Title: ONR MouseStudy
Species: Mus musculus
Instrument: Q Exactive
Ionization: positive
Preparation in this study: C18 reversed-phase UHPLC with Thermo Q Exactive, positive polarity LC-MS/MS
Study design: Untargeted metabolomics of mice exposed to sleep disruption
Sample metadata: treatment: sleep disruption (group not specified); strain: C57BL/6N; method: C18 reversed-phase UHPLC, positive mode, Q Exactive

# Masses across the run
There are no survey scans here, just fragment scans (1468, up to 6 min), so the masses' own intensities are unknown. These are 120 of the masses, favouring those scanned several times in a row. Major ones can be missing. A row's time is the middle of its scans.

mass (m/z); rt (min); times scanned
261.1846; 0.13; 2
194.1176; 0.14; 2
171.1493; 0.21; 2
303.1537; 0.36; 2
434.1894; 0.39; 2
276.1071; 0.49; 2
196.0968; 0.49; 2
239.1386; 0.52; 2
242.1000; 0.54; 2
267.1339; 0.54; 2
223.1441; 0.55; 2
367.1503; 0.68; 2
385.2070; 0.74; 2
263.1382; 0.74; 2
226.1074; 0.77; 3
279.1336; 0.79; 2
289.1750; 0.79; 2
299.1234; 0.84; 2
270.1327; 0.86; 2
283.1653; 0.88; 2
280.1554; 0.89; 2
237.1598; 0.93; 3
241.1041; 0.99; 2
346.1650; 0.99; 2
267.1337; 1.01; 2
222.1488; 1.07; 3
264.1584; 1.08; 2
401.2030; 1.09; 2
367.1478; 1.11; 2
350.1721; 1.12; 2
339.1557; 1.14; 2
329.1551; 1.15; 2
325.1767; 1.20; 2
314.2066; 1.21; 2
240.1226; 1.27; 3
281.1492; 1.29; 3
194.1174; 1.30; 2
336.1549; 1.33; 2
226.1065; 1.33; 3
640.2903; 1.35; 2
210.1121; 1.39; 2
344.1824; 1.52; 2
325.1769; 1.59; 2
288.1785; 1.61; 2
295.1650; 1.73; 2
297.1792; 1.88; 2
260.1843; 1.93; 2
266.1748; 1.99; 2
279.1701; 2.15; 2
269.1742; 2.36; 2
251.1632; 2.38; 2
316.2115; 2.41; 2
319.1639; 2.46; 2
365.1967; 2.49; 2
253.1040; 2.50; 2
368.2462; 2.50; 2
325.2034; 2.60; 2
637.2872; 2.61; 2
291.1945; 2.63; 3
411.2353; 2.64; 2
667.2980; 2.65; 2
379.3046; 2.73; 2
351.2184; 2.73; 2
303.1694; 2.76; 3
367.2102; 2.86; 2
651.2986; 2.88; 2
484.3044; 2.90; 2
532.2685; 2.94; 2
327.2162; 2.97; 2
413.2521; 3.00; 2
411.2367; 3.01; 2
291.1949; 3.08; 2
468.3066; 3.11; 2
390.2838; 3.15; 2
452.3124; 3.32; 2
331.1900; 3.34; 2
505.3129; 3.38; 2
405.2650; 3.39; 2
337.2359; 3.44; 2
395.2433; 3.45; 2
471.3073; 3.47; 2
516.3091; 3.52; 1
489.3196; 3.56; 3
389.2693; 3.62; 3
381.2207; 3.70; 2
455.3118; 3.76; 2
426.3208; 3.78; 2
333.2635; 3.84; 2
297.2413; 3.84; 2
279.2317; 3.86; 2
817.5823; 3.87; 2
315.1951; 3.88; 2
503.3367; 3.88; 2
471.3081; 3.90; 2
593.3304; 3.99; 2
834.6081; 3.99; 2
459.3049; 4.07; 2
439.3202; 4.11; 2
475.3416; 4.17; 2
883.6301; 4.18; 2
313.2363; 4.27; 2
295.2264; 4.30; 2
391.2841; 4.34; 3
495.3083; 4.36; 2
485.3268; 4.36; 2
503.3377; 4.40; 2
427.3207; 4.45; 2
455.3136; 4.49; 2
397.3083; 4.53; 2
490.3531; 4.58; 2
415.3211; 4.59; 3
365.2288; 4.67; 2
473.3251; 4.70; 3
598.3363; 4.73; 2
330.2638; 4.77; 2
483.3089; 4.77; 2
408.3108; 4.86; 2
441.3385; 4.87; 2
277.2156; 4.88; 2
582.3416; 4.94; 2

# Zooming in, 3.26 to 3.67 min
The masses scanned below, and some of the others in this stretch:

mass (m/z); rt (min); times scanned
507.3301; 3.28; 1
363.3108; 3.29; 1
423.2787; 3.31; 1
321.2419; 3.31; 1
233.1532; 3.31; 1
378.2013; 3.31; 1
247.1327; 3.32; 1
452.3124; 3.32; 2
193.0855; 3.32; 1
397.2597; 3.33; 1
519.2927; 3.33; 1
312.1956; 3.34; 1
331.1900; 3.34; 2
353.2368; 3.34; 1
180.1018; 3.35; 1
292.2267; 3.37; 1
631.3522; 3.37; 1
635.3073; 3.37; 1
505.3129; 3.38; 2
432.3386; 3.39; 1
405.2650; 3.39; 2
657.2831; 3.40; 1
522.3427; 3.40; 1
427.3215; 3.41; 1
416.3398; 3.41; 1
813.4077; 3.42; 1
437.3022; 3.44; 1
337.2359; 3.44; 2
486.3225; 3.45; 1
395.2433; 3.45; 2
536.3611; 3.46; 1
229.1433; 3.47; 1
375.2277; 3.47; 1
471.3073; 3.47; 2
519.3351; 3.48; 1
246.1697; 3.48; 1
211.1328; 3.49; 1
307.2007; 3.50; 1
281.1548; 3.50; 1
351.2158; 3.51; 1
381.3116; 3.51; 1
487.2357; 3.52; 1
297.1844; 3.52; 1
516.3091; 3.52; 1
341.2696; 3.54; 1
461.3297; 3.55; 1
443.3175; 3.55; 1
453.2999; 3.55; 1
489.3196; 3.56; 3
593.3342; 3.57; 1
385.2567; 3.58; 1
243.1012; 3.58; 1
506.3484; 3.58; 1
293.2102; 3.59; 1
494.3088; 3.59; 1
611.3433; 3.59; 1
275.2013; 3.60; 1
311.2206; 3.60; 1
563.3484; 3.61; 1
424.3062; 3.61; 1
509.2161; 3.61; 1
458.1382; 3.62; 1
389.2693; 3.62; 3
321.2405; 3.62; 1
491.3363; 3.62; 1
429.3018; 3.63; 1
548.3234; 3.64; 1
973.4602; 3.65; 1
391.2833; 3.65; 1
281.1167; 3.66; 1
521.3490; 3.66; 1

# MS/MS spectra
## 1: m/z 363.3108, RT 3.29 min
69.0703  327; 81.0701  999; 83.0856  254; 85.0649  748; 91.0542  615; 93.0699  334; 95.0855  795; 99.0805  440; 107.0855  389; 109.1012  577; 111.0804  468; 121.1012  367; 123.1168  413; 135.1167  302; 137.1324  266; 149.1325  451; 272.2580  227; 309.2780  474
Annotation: Losses from the precursor: 3 H2O to 309.2780. Fragments with one fitting formula: 149.1325 C11H17+, 137.1324 C10H17+, 135.1167 C10H15+, 123.1168 C9H15+, 109.1012 C8H13+, 107.0855 C8H11+, 95.0855 C7H11+, 93.0699 C7H9+, 91.0542 C7H7+, 85.0649 C5H9O+, 83.0856 C6H11+, 81.0701 C6H9+, 69.0703 C5H9+. Commonly read as 91.0542 (benzyl or tropylium), though other structures fit.

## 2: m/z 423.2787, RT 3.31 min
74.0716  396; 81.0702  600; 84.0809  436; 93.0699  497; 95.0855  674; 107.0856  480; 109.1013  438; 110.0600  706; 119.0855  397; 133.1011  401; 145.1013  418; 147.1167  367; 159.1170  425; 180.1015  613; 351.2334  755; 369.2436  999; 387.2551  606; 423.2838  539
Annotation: Formula candidates: C22H39N4O2S+, score 0.08. Fragments with one fitting formula: 159.1170 C12H15+, 147.1167 C11H15+, 145.1013 C11H13+, 119.0855 C9H11+, 109.1013 C8H13+, 107.0856 C8H11+, 95.0855 C7H11+, 93.0699 C7H9+, 84.0809 C5H10N+, 81.0702 C6H9+, 74.0716 C2H8N3+. Commonly read as 84.0809 (lysine or pipecolate immonium), though other structures fit.

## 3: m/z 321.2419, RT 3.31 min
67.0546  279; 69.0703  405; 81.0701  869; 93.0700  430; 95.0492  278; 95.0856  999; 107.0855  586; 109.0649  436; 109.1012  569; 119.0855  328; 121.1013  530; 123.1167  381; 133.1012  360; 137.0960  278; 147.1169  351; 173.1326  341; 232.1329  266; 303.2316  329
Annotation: Losses from the precursor: H2O to 303.2316. Fragments with one fitting formula: 173.1326 C13H17+, 147.1169 C11H15+, 123.1167 C9H15+, 119.0855 C9H11+, 109.1012 C8H13+, 109.0649 C7H9O+, 107.0855 C8H11+, 95.0856 C7H11+, 95.0492 C6H7O+, 93.0700 C7H9+, 81.0701 C6H9+, 69.0703 C5H9+, 67.0546 C5H7+.

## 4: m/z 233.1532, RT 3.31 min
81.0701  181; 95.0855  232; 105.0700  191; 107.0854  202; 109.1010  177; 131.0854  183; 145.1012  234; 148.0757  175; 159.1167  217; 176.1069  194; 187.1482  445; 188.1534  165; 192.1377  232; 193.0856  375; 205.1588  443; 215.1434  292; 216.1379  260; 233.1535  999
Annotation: Losses from the precursor: H2O to 215.1434, CO to 205.1588, CH2O2 to 187.1482. Fragments with one fitting formula: 159.1167 C12H15+, 145.1012 C11H13+, 131.0854 C10H11+, 109.1010 C8H13+, 107.0854 C8H11+, 105.0700 C8H9+, 95.0855 C7H11+, 81.0701 C6H9+.

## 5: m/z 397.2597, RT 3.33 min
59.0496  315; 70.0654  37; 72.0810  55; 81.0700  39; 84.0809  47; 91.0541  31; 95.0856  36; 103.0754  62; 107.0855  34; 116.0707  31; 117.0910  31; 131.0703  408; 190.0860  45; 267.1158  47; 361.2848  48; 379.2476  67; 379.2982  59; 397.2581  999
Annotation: Losses from the precursor: HCl to 361.2848. Fragments with one fitting formula: 116.0707 C5H10NO2+, 107.0855 C8H11+, 103.0754 C5H11O2+, 95.0856 C7H11+, 91.0541 C7H7+, 84.0809 C5H10N+, 81.0700 C6H9+, 72.0810 C4H10N+, 70.0654 C4H8N+, 59.0496 C3H7O+.

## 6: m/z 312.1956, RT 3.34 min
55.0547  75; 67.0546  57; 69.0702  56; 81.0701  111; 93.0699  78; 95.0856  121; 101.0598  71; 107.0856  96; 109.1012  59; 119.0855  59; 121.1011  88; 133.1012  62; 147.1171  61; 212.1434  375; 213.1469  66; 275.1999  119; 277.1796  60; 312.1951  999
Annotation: Fragments with one fitting formula: 147.1171 C11H15+, 119.0855 C9H11+, 109.1012 C8H13+, 107.0856 C8H11+, 101.0598 C5H9O2+, 95.0856 C7H11+, 93.0699 C7H9+, 81.0701 C6H9+, 69.0702 C5H9+, 67.0546 C5H7+, 55.0547 C4H7+.

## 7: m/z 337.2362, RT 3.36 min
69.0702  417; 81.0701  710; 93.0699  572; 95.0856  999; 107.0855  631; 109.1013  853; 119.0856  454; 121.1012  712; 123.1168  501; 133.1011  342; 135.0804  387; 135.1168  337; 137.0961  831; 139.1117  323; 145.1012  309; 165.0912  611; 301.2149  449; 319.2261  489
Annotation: Losses from the precursor: H2O to 319.2261, 2 H2O to 301.2149. Fragments with one fitting formula: 145.1012 C11H13+, 137.0961 C9H13O+, 135.1168 C10H15+, 123.1168 C9H15+, 119.0856 C9H11+, 109.1013 C8H13+, 107.0855 C8H11+, 95.0856 C7H11+, 93.0699 C7H9+, 81.0701 C6H9+, 69.0702 C5H9+.

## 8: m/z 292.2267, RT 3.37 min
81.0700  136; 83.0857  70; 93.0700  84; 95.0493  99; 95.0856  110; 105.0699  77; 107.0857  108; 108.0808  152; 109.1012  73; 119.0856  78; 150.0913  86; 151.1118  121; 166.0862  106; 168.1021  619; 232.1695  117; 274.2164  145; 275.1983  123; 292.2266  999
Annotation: Composition C18H30NO2+; not identified further. A better scan would help confirm this. (p = 0.97).
Peak formulas, by exact mass:
81.0700 C6H9+
83.0857 C6H11+
93.0700 C7H9+
95.0493 C6H7O+
95.0856 C7H11+
105.0699 C8H9+
107.0857 C8H11+
108.0808 C7H10N+
109.1012 C8H13+
119.0856 C9H11+
150.0913 C9H12NO+
151.1118 C10H15O+
166.0862 C9H12NO2+
168.1021 C9H14NO2+
232.1695 C15H22NO+
274.2164 C18H28NO+
292.2266 C18H30NO2+ precursor

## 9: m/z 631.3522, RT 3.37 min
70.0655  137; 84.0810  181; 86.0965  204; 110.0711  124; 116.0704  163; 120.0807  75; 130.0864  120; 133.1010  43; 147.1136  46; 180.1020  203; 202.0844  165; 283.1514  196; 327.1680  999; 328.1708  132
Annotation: Fragments with one fitting formula: 130.0864 C6H12NO2+, 120.0807 C8H10N+, 116.0704 C5H10NO2+, 110.0711 C5H8N3+, 86.0965 C5H12N+, 84.0810 C5H10N+, 70.0655 C4H8N+. Commonly read as 86.0965 (leucine or isoleucine immonium), 84.0810 (lysine or pipecolate immonium), though other structures fit.

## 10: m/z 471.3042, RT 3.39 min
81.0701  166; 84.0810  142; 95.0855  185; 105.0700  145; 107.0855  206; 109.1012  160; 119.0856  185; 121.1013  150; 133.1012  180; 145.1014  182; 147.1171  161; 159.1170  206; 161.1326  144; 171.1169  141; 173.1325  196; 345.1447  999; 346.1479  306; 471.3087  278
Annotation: Fragments with one fitting formula: 173.1325 C13H17+, 171.1169 C13H15+, 161.1326 C12H17+, 159.1170 C12H15+, 147.1171 C11H15+, 145.1014 C11H13+, 119.0856 C9H11+, 109.1012 C8H13+, 107.0855 C8H11+, 105.0700 C8H9+, 95.0855 C7H11+, 84.0810 C5H10N+, 81.0701 C6H9+.

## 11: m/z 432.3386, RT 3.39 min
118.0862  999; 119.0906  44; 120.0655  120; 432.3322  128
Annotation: Fragments with one fitting formula: 120.0655 C4H10NO3+, 118.0862 C5H12NO2+.

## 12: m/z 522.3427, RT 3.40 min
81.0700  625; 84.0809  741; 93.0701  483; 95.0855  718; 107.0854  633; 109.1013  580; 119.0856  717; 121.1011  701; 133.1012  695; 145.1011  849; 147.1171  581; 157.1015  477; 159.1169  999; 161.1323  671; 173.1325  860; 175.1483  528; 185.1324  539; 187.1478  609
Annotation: Tentative composition C29H48NO7+. (p = 0.50).
Peak formulas, by exact mass:
81.0700 C6H9+
84.0809 C5H10N+
93.0701 C7H9+
95.0855 C7H11+
107.0854 C8H11+
109.1013 C8H13+
119.0856 C9H11+
145.1011 C11H13+
147.1171 C11H15+
157.1015 C12H13+
159.1169 C12H15+
161.1323 C12H17+
173.1325 C13H17+
175.1483 C13H19+
185.1324 C14H17+
187.1478 C14H19+

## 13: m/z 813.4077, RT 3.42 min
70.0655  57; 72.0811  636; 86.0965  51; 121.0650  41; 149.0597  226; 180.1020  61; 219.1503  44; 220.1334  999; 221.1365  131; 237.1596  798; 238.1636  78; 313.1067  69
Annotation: Fragments with one fitting formula: 86.0965 C5H12N+, 72.0811 C4H10N+, 70.0655 C4H8N+.

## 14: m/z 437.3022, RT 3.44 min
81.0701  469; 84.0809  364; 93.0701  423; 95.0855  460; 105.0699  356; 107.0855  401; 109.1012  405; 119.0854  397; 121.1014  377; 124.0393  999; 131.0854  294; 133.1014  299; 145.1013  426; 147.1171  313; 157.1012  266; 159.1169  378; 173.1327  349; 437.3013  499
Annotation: Fragments with one fitting formula: 173.1327 C13H17+, 159.1169 C12H15+, 157.1012 C12H13+, 147.1171 C11H15+, 145.1013 C11H13+, 131.0854 C10H11+, 124.0393 C6H6NO2+, 119.0854 C9H11+, 109.1012 C8H13+, 107.0855 C8H11+, 105.0699 C8H9+, 95.0855 C7H11+, 93.0701 C7H9+, 84.0809 C5H10N+, 81.0701 C6H9+. Commonly read as 84.0809 (lysine or pipecolate immonium), though other structures fit.

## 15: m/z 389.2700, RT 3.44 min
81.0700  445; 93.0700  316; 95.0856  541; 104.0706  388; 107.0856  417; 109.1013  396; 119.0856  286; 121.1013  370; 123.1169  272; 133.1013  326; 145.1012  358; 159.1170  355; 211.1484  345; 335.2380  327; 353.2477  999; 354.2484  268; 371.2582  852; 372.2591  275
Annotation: Tentative composition C24H37O4+. (p = 0.84). Likely class: Steroids and steroid derivatives.
Candidates for C24H38O5 [M+H-H2O]+, with the chance of each:
7-Ketodeoxycholic acid, CC(CCC(=O)O)C1CCC2C3C(=O)CC4CC(O)CCC4(C)C3CC(O)C12C (10%)
other (90%)
Peak formulas, by exact mass:
81.0700 C6H9+
93.0700 C7H9+
95.0856 C7H11+
107.0856 C8H11+
109.1013 C8H13+
119.0856 C9H11+
123.1169 C9H15+
145.1012 C11H13+
159.1170 C12H15+
211.1484 C16H19+
335.2380 C24H31O+
353.2477 C24H33O2+
371.2582 C24H35O3+

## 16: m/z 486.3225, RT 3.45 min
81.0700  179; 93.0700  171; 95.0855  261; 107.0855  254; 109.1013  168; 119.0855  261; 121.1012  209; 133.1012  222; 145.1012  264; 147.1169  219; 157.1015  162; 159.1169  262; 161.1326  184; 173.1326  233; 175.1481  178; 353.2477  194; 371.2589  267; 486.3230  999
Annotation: Tentative composition C29H44NO5+. (p = 0.56).
Peak formulas, by exact mass:
81.0700 C6H9+
93.0700 C7H9+
95.0855 C7H11+
107.0855 C8H11+
109.1013 C8H13+
119.0855 C9H11+
145.1012 C11H13+
147.1169 C11H15+
157.1015 C12H13+
159.1169 C12H15+
161.1326 C12H17+
173.1326 C13H17+
175.1481 C13H19+
353.2477 C24H33O2+
371.2589 C24H35O3+
486.3230 C29H44NO5+ precursor

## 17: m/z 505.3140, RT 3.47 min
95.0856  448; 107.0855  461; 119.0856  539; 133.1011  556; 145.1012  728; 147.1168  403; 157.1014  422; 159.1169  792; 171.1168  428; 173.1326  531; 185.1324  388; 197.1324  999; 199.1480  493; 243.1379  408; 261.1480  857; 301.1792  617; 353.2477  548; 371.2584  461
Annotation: Ion C29H45O7+, likely [M+H]+ of C29H44O7; structure open. (p = 0.71).
Candidates for C29H44O7 [M+H]+, with the chance of each:
COC(=O)CCC(C)C1CCC2C3C(OC(C)=O)CC4CC(OC(C)=O)CCC4(C)C3CC(=O)C12C (5%)
COC(=O)CCC(C)C1CCC2C3C(OC(C)=O)CC4C(OC(C)=O)C(=O)CCC4(C)C3CCC12C (4%)
COC(=O)CCC(C)C1CCC2C3CCC4CC(OC(C)=O)CCC4(C)C3C(=O)C(OC(C)=O)C12C (4%)
other (87%)
Peak formulas, by exact mass:
95.0856 C7H11+
107.0855 C8H11+
119.0856 C9H11+
145.1012 C11H13+
147.1168 C11H15+
157.1014 C12H13+
159.1169 C12H15+
171.1168 C13H15+
173.1326 C13H17+
185.1324 C14H17+
197.1324 C15H17+
199.1480 C15H19+
243.1379 C16H19O2+
261.1480 C16H21O3+
301.1792 C19H25O3+
353.2477 C24H33O2+
371.2584 C24H35O3+

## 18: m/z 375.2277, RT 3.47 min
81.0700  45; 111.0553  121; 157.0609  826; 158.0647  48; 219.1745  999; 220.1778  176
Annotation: Tentative composition C24H32NaO2+. This ion alone may not settle the call.

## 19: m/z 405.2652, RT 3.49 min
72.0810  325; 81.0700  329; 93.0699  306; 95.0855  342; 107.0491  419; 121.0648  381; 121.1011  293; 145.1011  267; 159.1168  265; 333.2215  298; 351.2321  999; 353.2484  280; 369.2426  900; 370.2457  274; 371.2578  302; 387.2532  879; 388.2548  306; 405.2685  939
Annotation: Fragments with one fitting formula: 159.1168 C12H15+, 145.1011 C11H13+, 95.0855 C7H11+, 93.0699 C7H9+, 81.0700 C6H9+, 72.0810 C4H10N+.

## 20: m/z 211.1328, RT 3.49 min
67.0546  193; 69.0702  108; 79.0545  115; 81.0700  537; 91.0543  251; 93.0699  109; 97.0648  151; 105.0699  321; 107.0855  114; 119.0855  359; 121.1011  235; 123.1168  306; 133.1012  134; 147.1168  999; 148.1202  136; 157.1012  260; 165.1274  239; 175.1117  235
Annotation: A weak lead: FA 12:2;O2, C12H20O4, [M+H-H2O]+. (p = 0.51).
Peak formulas, by exact mass:
67.0546 C5H7+
69.0702 C5H9+
79.0545 C6H7+
81.0700 C6H9+
91.0543 C7H7+
93.0699 C7H9+
97.0648 C6H9O+
105.0699 C8H9+
107.0855 C8H11+
119.0855 C9H11+
123.1168 C9H15+
147.1168 C11H15+
157.1012 C12H13+
165.1274 C11H17O+
175.1117 C12H15O+

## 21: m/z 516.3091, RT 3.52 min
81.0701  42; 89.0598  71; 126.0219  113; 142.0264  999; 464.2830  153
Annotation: Formula candidates: C25H46N3O6S+, score 0.14. Fragments with one fitting formula: 89.0598 C4H9O2+.

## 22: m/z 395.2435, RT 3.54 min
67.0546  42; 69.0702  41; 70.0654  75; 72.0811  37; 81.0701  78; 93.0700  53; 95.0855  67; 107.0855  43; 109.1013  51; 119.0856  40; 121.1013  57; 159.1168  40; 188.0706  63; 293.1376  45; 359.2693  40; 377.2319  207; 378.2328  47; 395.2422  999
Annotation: Formula candidates: C23H31N4O2+, score 0.65. If right, neutral C23H30N4O2, [M+H]+. Under C23H31N4O2+: assigned product ions: 377.2319 C23H29N4O+, 188.0706 C11H10NO2+, 159.1168 C12H15+, 119.0856 C9H11+, 109.1013 C8H13+, 107.0855 C8H11+, 95.0855 C7H11+, 93.0700 C7H9+, 81.0701 C6H9+, 72.0811 C4H10N+, 70.0654 C4H8N+, 69.0702 C5H9+, 67.0546 C5H7+. Losses from the precursor: H2O to 377.2319.

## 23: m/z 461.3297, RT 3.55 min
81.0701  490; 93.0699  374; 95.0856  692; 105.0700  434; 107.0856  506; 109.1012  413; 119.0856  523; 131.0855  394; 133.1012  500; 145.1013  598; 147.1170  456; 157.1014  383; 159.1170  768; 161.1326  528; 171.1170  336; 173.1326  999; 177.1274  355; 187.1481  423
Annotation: Formula candidates: C25H49O5S+, score 0.28. Fragments with one fitting formula: 173.1326 C13H17+, 171.1170 C13H15+, 161.1326 C12H17+, 159.1170 C12H15+, 157.1014 C12H13+, 147.1170 C11H15+, 145.1013 C11H13+, 131.0855 C10H11+, 119.0856 C9H11+, 109.1012 C8H13+, 107.0856 C8H11+, 105.0700 C8H9+, 95.0856 C7H11+, 93.0699 C7H9+, 81.0701 C6H9+.

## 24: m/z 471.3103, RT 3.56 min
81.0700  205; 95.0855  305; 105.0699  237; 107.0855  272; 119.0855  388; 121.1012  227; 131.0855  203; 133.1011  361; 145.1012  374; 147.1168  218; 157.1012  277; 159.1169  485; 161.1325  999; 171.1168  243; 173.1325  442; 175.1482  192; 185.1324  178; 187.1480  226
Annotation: Ion C29H43O5+, likely [M+H]+ of C29H42O5; structure open. (p = 0.86).
Peak formulas, by exact mass:
81.0700 C6H9+
95.0855 C7H11+
105.0699 C8H9+
107.0855 C8H11+
119.0855 C9H11+
131.0855 C10H11+
145.1012 C11H13+
147.1168 C11H15+
157.1012 C12H13+
159.1169 C12H15+
161.1325 C12H17+
171.1168 C13H15+
173.1325 C13H17+
175.1482 C13H19+
185.1324 C14H17+
187.1480 C14H19+

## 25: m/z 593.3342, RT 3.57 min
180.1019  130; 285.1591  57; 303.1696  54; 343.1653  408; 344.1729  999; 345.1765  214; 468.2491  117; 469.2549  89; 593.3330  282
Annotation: Ion C33H45N4O6+, likely [M+H]+ of C33H44N4O6; structure open. (p = 0.72). Likely class: Tetrapyrroles and derivatives.
Candidates for C33H44N4O6 [M+H]+, with the chance of each:
CCC1=C(C)C(Cc2[nH]c(C=C3N=C(CC4NC(=O)C(C)C4CC)C(C)=C3CCC(=O)O)c(CCC(=O)O)c2C)NC1=O (in silico) (16%)
other (84%)
Peak formulas, by exact mass:
180.1019 C10H14NO2+
285.1591 C17H21N2O2+
303.1696 C17H23N2O3+
343.1653 C19H23N2O4+
344.1729 C19H24N2O4+•
468.2491 C26H34N3O5+
593.3330 C33H45N4O6+ precursor

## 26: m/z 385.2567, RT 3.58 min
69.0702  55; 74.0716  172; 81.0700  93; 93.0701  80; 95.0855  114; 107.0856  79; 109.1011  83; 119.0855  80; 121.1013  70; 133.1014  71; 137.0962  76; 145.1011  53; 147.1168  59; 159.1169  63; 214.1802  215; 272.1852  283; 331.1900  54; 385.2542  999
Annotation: Fragments with one fitting formula: 159.1169 C12H15+, 147.1168 C11H15+, 145.1011 C11H13+, 137.0962 C9H13O+, 119.0855 C9H11+, 109.1011 C8H13+, 107.0856 C8H11+, 95.0855 C7H11+, 93.0701 C7H9+, 81.0700 C6H9+, 74.0716 C2H8N3+, 69.0702 C5H9+.

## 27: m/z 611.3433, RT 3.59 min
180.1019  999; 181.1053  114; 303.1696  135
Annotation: Tentative composition C33H47N4O7+. (p = 0.88). Likely class: Tetrapyrroles and derivatives.
Peak formulas, by exact mass:
180.1019 C10H14NO2+
303.1696 C17H23N2O3+

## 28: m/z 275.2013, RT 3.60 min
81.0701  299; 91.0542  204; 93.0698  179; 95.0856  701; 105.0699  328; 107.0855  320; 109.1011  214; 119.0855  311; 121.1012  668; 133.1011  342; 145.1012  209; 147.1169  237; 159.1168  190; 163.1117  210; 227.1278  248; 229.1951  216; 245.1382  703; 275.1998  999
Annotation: Composition C18H27O2+; not identified further. May be an in-source fragment. (p = 1.00).
Peak formulas, by exact mass:
81.0701 C6H9+
91.0542 C7H7+
93.0698 C7H9+
95.0856 C7H11+
105.0699 C8H9+
107.0855 C8H11+
109.1011 C8H13+
119.0855 C9H11+
145.1012 C11H13+
147.1169 C11H15+
159.1168 C12H15+
163.1117 C11H15O+
229.1951 C17H25+
275.1998 C18H27O2+ precursor

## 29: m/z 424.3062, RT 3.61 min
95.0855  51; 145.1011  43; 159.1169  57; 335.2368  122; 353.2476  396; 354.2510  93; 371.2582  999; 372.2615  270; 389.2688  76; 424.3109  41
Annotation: Tentative: 3-Dehydrocholic acid (C24H38O5, [M+NH4]+), CC(CCC(=O)O)C1CCC2C3C(O)CC4CC(=O)CCC4(C)C3CC(O)C12C, or a close isomer.
Peak formulas, by exact mass:
95.0855 C7H11+
145.1011 C11H13+
159.1169 C12H15+
335.2368 C24H31O+
353.2476 C24H33O2+
371.2582 C24H35O3+

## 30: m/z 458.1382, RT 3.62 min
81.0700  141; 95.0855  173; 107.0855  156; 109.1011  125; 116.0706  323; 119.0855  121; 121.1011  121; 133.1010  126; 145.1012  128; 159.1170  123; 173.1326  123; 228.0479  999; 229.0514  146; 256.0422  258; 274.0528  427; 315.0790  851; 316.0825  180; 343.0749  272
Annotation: Formula candidates: C22H24N3O6S+, score 0.42. Fragments with one fitting formula: 173.1326 C13H17+, 159.1170 C12H15+, 145.1012 C11H13+, 119.0855 C9H11+, 116.0706 C5H10NO2+, 109.1011 C8H13+, 107.0855 C8H11+, 95.0855 C7H11+, 81.0700 C6H9+.

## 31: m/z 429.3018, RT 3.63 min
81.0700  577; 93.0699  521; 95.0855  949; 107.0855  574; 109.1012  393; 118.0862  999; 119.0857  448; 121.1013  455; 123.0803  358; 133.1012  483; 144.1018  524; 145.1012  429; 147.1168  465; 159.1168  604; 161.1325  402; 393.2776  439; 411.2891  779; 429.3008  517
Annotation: Composition C27H41O4+; not identified further. (p = 1.00).
Peak formulas, by exact mass:
81.0700 C6H9+
93.0699 C7H9+
95.0855 C7H11+
107.0855 C8H11+
109.1012 C8H13+
119.0857 C9H11+
123.0803 C8H11O+
145.1012 C11H13+
147.1168 C11H15+
159.1168 C12H15+
161.1325 C12H17+
393.2776 C27H37O2+
411.2891 C27H39O3+
429.3008 C27H41O4+ precursor

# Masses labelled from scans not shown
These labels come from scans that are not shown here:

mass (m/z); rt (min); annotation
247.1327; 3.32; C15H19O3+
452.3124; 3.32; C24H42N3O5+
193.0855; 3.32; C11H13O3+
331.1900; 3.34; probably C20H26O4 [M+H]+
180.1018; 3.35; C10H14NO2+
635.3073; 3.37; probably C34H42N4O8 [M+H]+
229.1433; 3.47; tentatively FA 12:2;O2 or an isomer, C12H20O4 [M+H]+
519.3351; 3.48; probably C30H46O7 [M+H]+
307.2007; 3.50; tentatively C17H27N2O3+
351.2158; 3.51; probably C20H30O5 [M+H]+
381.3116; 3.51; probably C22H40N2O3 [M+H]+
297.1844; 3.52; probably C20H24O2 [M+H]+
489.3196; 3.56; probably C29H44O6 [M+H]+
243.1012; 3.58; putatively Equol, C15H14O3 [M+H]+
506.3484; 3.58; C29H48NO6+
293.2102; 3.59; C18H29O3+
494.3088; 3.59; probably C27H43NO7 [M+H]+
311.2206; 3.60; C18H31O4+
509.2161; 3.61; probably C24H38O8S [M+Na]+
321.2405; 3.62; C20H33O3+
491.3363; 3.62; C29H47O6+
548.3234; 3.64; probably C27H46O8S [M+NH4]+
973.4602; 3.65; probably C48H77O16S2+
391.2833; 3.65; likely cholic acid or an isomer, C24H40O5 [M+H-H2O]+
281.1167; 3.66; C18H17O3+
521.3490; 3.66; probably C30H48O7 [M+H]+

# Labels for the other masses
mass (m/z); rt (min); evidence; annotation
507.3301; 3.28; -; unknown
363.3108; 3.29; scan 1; unknown
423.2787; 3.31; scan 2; unknown
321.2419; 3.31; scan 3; unknown
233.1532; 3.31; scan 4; unknown
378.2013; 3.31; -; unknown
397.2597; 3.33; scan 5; unknown
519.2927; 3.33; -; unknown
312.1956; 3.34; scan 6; unknown
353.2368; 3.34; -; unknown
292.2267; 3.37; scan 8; probably C18H30NO2+
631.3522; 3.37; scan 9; unknown
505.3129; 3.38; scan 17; probably C29H44O7 [M+H]+
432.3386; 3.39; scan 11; unknown
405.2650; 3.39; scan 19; unknown
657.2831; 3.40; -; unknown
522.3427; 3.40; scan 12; tentatively C29H48NO7+
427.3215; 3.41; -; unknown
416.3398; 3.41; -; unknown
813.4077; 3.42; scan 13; unknown
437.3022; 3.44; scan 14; unknown
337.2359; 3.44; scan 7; unknown
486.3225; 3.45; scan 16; tentatively C29H44NO5+
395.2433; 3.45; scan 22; unknown
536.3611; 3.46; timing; probably [M+NH4]+ of the molecule that gives 519.3351 (C30H46O7)
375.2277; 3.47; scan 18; tentatively C24H32NaO2+
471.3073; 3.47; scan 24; probably C29H42O5 [M+H]+
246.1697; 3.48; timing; probably [M+NH4]+ of the molecule that gives 229.1433 (tentatively FA 12:2;O2 or an isomer)
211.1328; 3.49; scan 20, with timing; probably [M+H-H2O]+ of the molecule that gives 229.1433 (tentatively FA 12:2;O2 or an isomer)
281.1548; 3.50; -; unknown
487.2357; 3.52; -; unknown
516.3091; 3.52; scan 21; unknown
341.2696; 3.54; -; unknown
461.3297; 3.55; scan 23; unknown
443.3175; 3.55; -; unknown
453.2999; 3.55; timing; probably [M+H-2H2O]+ of the molecule that gives 489.3196 (C29H44O6)
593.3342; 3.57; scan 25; probably C33H44N4O6 [M+H]+
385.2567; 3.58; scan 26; unknown
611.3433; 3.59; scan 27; tentatively C33H47N4O7+
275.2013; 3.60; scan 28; C18H27O2+
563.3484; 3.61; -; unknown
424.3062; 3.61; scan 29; tentatively 3-Dehydrocholic acid or an isomer, C24H38O5 [M+NH4]+
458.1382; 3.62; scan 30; unknown
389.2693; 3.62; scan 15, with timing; probably [M+H-H2O]+ of the molecule that gives 424.3062 (tentatively 3-Dehydrocholic acid or an isomer)
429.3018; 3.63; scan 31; C27H41O4+

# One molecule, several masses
- At 3.47 min, 3 masses probably come from one molecule, tentatively FA 12:2;O2 or an isomer (C12H20O4): 229.1433 [M+H]+, 246.1697 [M+NH4]+ and 211.1328 [M+H-H2O]+.
- At 3.48 min, 2 masses probably come from one molecule, C30H46O7: 519.3351 [M+H]+ and 536.3611 [M+NH4]+.
- At 3.56 min, 2 masses probably come from one molecule, C29H44O6: 489.3196 [M+H]+ and 453.2999 [M+H-2H2O]+.
- At 3.61 min, 2 masses probably come from one molecule, tentatively 3-Dehydrocholic acid or an isomer (C24H38O5): 424.3062 [M+NH4]+ and 389.2693 [M+H-H2O]+.